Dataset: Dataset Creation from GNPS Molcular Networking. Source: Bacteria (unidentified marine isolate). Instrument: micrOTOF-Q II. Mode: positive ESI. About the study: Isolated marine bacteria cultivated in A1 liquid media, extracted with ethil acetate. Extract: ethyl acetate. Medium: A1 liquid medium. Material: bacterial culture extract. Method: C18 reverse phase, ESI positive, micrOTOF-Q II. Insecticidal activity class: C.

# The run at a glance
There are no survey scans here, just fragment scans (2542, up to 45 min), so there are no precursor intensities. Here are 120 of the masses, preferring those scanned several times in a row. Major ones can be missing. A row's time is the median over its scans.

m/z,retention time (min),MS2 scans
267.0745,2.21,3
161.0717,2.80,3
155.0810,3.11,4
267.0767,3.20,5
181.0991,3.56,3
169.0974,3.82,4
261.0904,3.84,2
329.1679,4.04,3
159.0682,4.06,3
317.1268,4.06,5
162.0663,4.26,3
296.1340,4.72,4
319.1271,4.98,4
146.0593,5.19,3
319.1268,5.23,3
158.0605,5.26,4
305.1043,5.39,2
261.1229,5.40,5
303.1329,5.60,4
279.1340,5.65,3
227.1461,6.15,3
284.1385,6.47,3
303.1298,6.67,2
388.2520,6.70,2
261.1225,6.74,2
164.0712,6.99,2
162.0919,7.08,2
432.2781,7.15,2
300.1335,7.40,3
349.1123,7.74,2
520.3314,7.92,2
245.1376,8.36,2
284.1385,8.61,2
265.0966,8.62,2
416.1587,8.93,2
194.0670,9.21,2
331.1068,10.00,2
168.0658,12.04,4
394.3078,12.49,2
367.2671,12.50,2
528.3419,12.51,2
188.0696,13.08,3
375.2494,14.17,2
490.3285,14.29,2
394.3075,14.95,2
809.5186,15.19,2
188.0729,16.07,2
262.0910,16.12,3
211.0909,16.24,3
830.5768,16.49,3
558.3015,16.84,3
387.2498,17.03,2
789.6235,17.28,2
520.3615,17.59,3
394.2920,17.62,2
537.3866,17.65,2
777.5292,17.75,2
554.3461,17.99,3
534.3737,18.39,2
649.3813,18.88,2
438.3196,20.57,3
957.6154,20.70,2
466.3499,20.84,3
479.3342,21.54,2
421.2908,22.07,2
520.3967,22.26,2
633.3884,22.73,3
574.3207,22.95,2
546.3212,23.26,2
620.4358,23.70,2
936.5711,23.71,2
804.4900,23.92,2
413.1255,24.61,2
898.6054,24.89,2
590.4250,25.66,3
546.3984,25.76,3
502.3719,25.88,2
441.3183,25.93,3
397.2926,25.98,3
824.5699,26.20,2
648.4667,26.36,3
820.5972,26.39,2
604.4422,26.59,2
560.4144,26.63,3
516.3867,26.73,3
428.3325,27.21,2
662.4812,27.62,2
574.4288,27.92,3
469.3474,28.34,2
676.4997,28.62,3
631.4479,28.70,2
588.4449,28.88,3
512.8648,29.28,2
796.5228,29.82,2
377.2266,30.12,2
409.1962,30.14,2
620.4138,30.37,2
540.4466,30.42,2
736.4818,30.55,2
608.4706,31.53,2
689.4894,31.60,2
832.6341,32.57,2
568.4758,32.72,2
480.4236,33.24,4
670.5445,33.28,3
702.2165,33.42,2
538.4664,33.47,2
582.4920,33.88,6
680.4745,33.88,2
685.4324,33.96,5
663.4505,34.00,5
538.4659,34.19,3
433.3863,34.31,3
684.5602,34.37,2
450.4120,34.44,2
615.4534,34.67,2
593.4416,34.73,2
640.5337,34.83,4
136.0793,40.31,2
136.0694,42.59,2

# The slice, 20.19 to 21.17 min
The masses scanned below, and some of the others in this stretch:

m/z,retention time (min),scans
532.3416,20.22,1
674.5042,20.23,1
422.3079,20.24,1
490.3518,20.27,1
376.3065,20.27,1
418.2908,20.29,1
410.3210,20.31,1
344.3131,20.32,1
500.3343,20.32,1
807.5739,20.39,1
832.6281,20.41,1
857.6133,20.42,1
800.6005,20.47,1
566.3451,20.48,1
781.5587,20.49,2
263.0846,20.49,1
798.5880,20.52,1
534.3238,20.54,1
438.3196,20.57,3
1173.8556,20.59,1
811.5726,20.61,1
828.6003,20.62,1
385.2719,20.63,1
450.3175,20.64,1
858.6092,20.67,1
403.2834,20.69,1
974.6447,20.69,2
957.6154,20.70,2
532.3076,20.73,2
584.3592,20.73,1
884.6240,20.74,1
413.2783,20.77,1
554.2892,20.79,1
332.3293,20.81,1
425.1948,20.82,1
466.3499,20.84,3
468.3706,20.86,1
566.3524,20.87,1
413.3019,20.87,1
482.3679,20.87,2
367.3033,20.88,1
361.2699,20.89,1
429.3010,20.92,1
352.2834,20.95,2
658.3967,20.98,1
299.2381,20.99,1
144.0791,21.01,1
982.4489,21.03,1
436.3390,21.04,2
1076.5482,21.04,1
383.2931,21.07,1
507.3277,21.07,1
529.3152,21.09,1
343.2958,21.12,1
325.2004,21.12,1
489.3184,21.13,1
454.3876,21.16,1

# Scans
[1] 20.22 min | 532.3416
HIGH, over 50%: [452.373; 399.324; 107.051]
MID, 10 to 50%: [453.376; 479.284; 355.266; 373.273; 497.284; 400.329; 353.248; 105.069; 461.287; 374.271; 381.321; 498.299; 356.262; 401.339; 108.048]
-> Losses from the precursor: HPO3 to 452.373.

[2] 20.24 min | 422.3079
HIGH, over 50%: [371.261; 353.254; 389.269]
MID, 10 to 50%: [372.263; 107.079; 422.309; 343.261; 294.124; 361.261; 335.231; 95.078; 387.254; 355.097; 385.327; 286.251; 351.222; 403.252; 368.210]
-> By mass alone: 107.079 C3H11N2O2+.

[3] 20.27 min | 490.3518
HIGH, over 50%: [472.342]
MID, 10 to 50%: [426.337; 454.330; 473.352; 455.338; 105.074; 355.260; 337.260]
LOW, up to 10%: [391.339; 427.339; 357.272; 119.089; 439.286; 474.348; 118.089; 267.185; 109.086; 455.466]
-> Losses from the precursor: H2O to 472.342, 2 H2O to 454.330, CH2O2 + H2O to 426.337.

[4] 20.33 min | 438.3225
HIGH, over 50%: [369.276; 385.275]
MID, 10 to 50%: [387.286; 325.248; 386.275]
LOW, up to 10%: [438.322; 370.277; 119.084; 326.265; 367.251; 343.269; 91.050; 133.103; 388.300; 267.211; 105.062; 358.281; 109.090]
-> The ion is C25H44NO5+.

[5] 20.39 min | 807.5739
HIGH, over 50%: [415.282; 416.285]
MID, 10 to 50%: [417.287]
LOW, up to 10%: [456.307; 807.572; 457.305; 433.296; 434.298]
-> The ion is C48H80NaO8+. Confidence 0.97.
Peak formulas, by exact mass: m/z 433.296 C26H41O5+; m/z 457.305 C30H42NaO2+; m/z 807.572 C48H80NaO8+ (precursor)

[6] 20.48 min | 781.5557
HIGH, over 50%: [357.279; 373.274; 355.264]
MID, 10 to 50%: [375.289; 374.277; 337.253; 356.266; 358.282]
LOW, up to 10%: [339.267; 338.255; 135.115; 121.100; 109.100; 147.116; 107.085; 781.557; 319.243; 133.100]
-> The ion is C48H77O8+. Confidence 0.98.
Peak formulas, by exact mass: m/z 135.115 C10H15+; m/z 339.267 C24H35O+; m/z 355.264 C24H35O2+; m/z 357.279 C24H37O2+; m/z 373.274 C24H37O3+; m/z 375.289 C24H39O3+; m/z 781.557 C48H77O8+ (precursor)

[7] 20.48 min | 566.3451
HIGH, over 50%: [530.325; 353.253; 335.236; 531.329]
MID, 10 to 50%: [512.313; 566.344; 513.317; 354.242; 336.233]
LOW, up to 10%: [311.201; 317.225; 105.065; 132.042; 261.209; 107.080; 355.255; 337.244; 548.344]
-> Losses from the precursor: 2 H2O to 530.325, 3 H2O to 512.313.

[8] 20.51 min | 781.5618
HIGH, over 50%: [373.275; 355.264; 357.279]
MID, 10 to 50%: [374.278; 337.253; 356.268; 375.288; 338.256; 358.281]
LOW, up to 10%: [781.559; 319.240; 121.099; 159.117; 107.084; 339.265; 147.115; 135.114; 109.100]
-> The ion is C48H77O8+. Confidence 0.98. Likely class: Steroids and steroid derivatives.
Peak formulas, by exact mass: m/z 107.084 C8H11+; m/z 121.099 C9H13+; m/z 147.115 C11H15+; m/z 159.117 C12H15+; m/z 319.240 C24H31+; m/z 339.265 C24H35O+; m/z 355.264 C24H35O2+; m/z 357.279 C24H37O2+; m/z 373.275 C24H37O3+; m/z 375.288 C24H39O3+; m/z 781.559 C48H77O8+ (precursor)

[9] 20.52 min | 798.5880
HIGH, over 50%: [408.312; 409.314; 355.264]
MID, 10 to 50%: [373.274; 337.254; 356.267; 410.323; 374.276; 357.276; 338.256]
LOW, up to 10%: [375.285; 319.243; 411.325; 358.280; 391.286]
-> The ion is C48H80NO8+. Another ion of the same compound would help confirm this. Confidence 0.94.
Peak formulas, by exact mass: m/z 355.264 C24H35O2+; m/z 357.276 C24H37O2+; m/z 373.274 C24H37O3+; m/z 375.285 C24H39O3+; m/z 408.312 C24H42NO4+; m/z 409.314 C21H45O7+; m/z 410.323 C24H44NO4+

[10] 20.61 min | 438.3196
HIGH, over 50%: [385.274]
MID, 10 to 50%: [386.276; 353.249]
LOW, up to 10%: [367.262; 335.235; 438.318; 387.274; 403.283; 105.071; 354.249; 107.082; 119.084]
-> The ion is C25H44NO5+. Confidence 1.00. Likely class: Steroids and steroid derivatives.
Peak formulas, by exact mass: m/z 335.235 C24H31O+; m/z 353.249 C24H33O2+; m/z 367.262 C25H35O2+; m/z 385.274 C25H37O3+ (2 H2O + NH3 lost); m/z 438.318 C25H44NO5+ (precursor)

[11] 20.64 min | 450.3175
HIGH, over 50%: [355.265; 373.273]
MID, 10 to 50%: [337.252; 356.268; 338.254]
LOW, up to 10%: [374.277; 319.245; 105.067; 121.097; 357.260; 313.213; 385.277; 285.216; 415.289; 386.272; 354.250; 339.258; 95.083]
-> Ion C26H44NO5+, likely [M+NH4]+ of C26H40O5; structure open. Confidence 0.77.
Peak formulas, by exact mass: m/z 319.245 C17H35O5+; m/z 337.252 C24H33O+; m/z 355.265 C24H35O2+; m/z 357.260 C20H37O5+ (C6H7N lost); m/z 373.273 C24H37O3+ (C2H7NO2 lost)

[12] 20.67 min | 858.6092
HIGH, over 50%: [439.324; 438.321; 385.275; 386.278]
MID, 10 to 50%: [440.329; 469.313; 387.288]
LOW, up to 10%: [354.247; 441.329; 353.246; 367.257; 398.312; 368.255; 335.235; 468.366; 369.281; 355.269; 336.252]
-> Ion C50H84NO10+, likely [2M+NH4]+ of C25H40O5; structure open. Another ion of the same compound would help confirm this. Confidence 0.87.
Peak formulas, by exact mass: m/z 335.235 C24H31O+; m/z 353.246 C24H33O2+; m/z 354.247 C16H36NO7+; m/z 367.257 C25H35O2+; m/z 368.255 C24H34NO2+; m/z 369.281 C25H37O2+; m/z 387.288 C25H39O3+; m/z 438.321 C25H44NO5+; m/z 439.324 C22H47O8+

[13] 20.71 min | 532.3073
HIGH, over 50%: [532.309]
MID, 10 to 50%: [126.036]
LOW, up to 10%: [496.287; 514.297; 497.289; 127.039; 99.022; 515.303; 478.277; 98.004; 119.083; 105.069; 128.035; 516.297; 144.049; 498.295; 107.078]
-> Losses from the precursor: H2O to 514.297, 2 H2O to 496.287. Formula candidates: C30H46NO5S+ 0.27; C25H46N3O7S+ 0.10.

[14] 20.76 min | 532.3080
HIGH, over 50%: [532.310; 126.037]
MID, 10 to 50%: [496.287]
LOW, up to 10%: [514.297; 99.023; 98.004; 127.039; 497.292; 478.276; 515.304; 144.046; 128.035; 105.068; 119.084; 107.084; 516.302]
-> Losses from the precursor: H2O to 514.297, 2 H2O to 496.287. Formula candidates: C30H46NO5S+ 0.66. If C30H46NO5S+: fragment formulas: 514.297 C30H44NO4S+, 496.287 C30H42NO3S+, 478.276 C30H40NO2S+, 126.037 C6H8NS+, 98.004 C4H4NS+.

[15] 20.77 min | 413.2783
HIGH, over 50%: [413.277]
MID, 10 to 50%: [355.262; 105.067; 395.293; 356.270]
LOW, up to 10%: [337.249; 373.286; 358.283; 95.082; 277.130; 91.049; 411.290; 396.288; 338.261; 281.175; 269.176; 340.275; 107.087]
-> By mass alone: 107.087 C8H11+.

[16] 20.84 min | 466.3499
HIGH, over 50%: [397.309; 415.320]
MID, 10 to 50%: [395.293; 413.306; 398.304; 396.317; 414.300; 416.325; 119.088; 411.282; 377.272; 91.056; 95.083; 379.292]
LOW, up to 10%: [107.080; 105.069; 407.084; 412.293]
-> Ion formula probably C27H48NO5+.

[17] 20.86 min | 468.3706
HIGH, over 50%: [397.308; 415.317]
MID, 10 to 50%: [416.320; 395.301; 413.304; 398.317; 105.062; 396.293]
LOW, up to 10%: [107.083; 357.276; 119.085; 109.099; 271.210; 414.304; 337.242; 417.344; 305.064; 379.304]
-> The ion is C27H50NO5+. Confidence 1.00.
Peak formulas, by exact mass: m/z 119.085 C9H11+; m/z 357.276 C24H37O2+; m/z 397.308 C27H41O2+; m/z 415.317 C27H43O3+ (2 H2O + NH3 lost)

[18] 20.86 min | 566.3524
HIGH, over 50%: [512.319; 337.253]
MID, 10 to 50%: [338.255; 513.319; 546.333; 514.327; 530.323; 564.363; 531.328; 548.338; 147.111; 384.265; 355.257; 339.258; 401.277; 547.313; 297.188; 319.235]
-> Losses from the precursor: H2O to 548.338, 3 H2O to 512.319.

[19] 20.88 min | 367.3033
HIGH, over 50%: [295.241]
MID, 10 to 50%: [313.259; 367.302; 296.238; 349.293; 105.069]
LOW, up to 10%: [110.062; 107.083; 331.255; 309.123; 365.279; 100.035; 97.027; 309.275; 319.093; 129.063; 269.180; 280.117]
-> Losses from the precursor: H2O to 349.293. Formula candidates: C26H39O+ 0.11.

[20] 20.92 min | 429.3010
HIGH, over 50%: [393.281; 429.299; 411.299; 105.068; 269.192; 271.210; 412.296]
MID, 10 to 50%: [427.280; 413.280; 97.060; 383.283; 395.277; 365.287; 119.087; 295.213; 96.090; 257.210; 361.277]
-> Ion formula probably C27H41O4+.

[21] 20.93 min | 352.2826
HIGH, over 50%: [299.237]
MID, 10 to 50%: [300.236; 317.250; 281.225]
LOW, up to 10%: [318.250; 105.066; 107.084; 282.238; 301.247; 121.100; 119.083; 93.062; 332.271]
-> The ion is C21H38NO3+. Confidence 1.00.
Peak formulas, by exact mass: m/z 107.084 C8H11+; m/z 281.225 C21H29+; m/z 299.237 C21H31O+ (2 H2O + NH3 lost); m/z 317.250 C21H33O2+ (H2O + NH3 lost)

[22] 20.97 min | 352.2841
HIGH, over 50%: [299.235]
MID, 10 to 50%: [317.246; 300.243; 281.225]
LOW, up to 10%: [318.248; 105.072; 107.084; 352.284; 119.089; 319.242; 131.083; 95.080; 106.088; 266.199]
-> The ion is C21H38NO3+. Confidence 1.00. Likely class: Steroids and steroid derivatives.
Peak formulas, by exact mass: m/z 107.084 C8H11+; m/z 281.225 C21H29+; m/z 299.235 C21H31O+ (2 H2O + NH3 lost); m/z 317.246 C21H33O2+ (H2O + NH3 lost); m/z 352.284 C21H38NO3+ (precursor)

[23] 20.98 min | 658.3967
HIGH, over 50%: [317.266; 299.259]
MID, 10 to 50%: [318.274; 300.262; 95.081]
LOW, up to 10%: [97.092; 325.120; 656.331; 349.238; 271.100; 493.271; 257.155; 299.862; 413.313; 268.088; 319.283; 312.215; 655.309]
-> The ion is C30H60NO14+. Confidence 1.00.
Peak formulas, by exact mass: m/z 271.100 C9H19O9+; m/z 312.215 C17H30NO4+; m/z 317.266 C18H37O4+; m/z 319.283 C18H39O4+; m/z 325.120 C23H17O2+

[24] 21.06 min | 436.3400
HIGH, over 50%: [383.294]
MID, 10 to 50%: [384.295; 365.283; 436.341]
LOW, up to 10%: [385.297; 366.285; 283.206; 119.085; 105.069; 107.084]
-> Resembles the [M+NH4]+ spectrum of ChenoDeoxyCholic acid (CC(CCC(=O)O)C1CCC2C3C(O)CC4CC(O)CCC4(C)C3CCC12C, m/z 410.3265); the precursor differs by +C2H2. So [M+NH4]+ of C26H42O4. The formula is firmer than the structure.
Peak formulas, by exact mass: m/z 105.069 C8H9+; m/z 107.084 C8H11+; m/z 119.085 C9H11+; m/z 365.283 C26H37O+; m/z 383.294 C26H39O2+ (2 H2O + NH3 lost); m/z 436.341 C26H46NO4+ (precursor)

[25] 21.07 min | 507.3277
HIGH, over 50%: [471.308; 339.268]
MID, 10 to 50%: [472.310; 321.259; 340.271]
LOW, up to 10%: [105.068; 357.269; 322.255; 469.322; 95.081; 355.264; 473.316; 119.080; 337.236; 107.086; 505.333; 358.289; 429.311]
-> Losses from the precursor: 2 H2O to 471.308. By mass alone: 107.086 C8H11+.

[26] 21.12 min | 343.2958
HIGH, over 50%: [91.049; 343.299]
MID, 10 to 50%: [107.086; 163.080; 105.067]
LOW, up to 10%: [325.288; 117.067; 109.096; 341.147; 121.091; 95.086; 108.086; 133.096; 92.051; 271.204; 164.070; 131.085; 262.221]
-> Formula candidates: C19H39N2O3+ 0.85. The first would be C19H38N2O3 as [M+H]+. If C19H39N2O3+: assigned product ions: 133.096 C5H13N2O2+, 131.085 C10H11+, 117.067 C4H9N2O2+, 107.086 C8H11+, 105.067 C3H9N2O2+, 95.086 C7H11+, 91.049 C2H7N2O2+.

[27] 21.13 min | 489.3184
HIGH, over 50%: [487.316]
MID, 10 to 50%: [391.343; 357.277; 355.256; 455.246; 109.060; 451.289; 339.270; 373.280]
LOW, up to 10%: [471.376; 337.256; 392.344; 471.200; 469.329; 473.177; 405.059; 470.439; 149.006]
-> Losses from the precursor: C5H8O4 to 357.277.

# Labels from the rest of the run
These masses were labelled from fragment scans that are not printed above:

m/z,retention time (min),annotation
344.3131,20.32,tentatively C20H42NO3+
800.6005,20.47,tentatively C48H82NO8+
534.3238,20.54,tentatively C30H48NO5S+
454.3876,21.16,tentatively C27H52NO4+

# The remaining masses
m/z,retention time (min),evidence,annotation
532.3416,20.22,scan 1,unlabelled
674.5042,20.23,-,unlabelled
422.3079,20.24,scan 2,unlabelled
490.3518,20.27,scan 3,unlabelled
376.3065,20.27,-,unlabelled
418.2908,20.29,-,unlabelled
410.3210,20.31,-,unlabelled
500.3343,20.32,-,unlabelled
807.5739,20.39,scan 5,C48H80NaO8+
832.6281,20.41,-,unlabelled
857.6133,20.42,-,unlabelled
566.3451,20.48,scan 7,unlabelled
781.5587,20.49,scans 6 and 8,C48H77O8+
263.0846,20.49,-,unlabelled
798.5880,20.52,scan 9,probably C48H80NO8+
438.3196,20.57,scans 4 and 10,probably C25H44NO5+
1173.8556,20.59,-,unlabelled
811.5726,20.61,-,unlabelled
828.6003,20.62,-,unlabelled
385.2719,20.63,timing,probably [M+H-2H2O]+ of the molecule that gives 858.6092 (C25H40O5)
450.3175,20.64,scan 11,probably C26H40O5 [M+NH4]+
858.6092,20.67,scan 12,probably C25H40O5 [2M+NH4]+
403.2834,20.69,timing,probably [M+H-H2O]+ of the molecule that gives 858.6092 (C25H40O5)
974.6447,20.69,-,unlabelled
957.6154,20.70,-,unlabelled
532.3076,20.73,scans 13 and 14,unlabelled
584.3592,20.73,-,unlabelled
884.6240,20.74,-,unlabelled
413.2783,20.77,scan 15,unlabelled
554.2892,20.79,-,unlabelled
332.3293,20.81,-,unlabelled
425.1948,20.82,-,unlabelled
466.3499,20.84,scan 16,tentatively C27H48NO5+
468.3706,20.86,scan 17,C27H50NO5+
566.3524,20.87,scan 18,unlabelled
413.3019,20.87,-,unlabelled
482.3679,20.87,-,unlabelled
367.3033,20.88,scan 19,unlabelled
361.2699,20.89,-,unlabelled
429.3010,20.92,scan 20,tentatively C27H41O4+
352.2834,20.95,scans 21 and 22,C21H38NO3+
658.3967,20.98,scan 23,C30H60NO14+
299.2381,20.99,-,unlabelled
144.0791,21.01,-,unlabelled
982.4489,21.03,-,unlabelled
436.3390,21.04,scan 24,probably C26H42O4 [M+NH4]+
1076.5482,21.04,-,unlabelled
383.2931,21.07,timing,probably [M+H-2H2O]+ of the molecule that gives 436.3390 (C26H42O4)
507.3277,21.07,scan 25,unlabelled
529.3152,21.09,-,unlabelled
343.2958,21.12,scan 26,unlabelled
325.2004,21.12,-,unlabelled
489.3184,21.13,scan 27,unlabelled

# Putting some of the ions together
- At 20.67 min, 3 masses probably come from one molecule, C25H40O5: 858.6092 [2M+NH4]+, 403.2834 [M+H-H2O]+ and 385.2719 [M+H-2H2O]+.
- At 21.04 min, 2 masses probably come from one molecule, C26H42O4: 436.3390 [M+NH4]+ and 383.2931 [M+H-2H2O]+.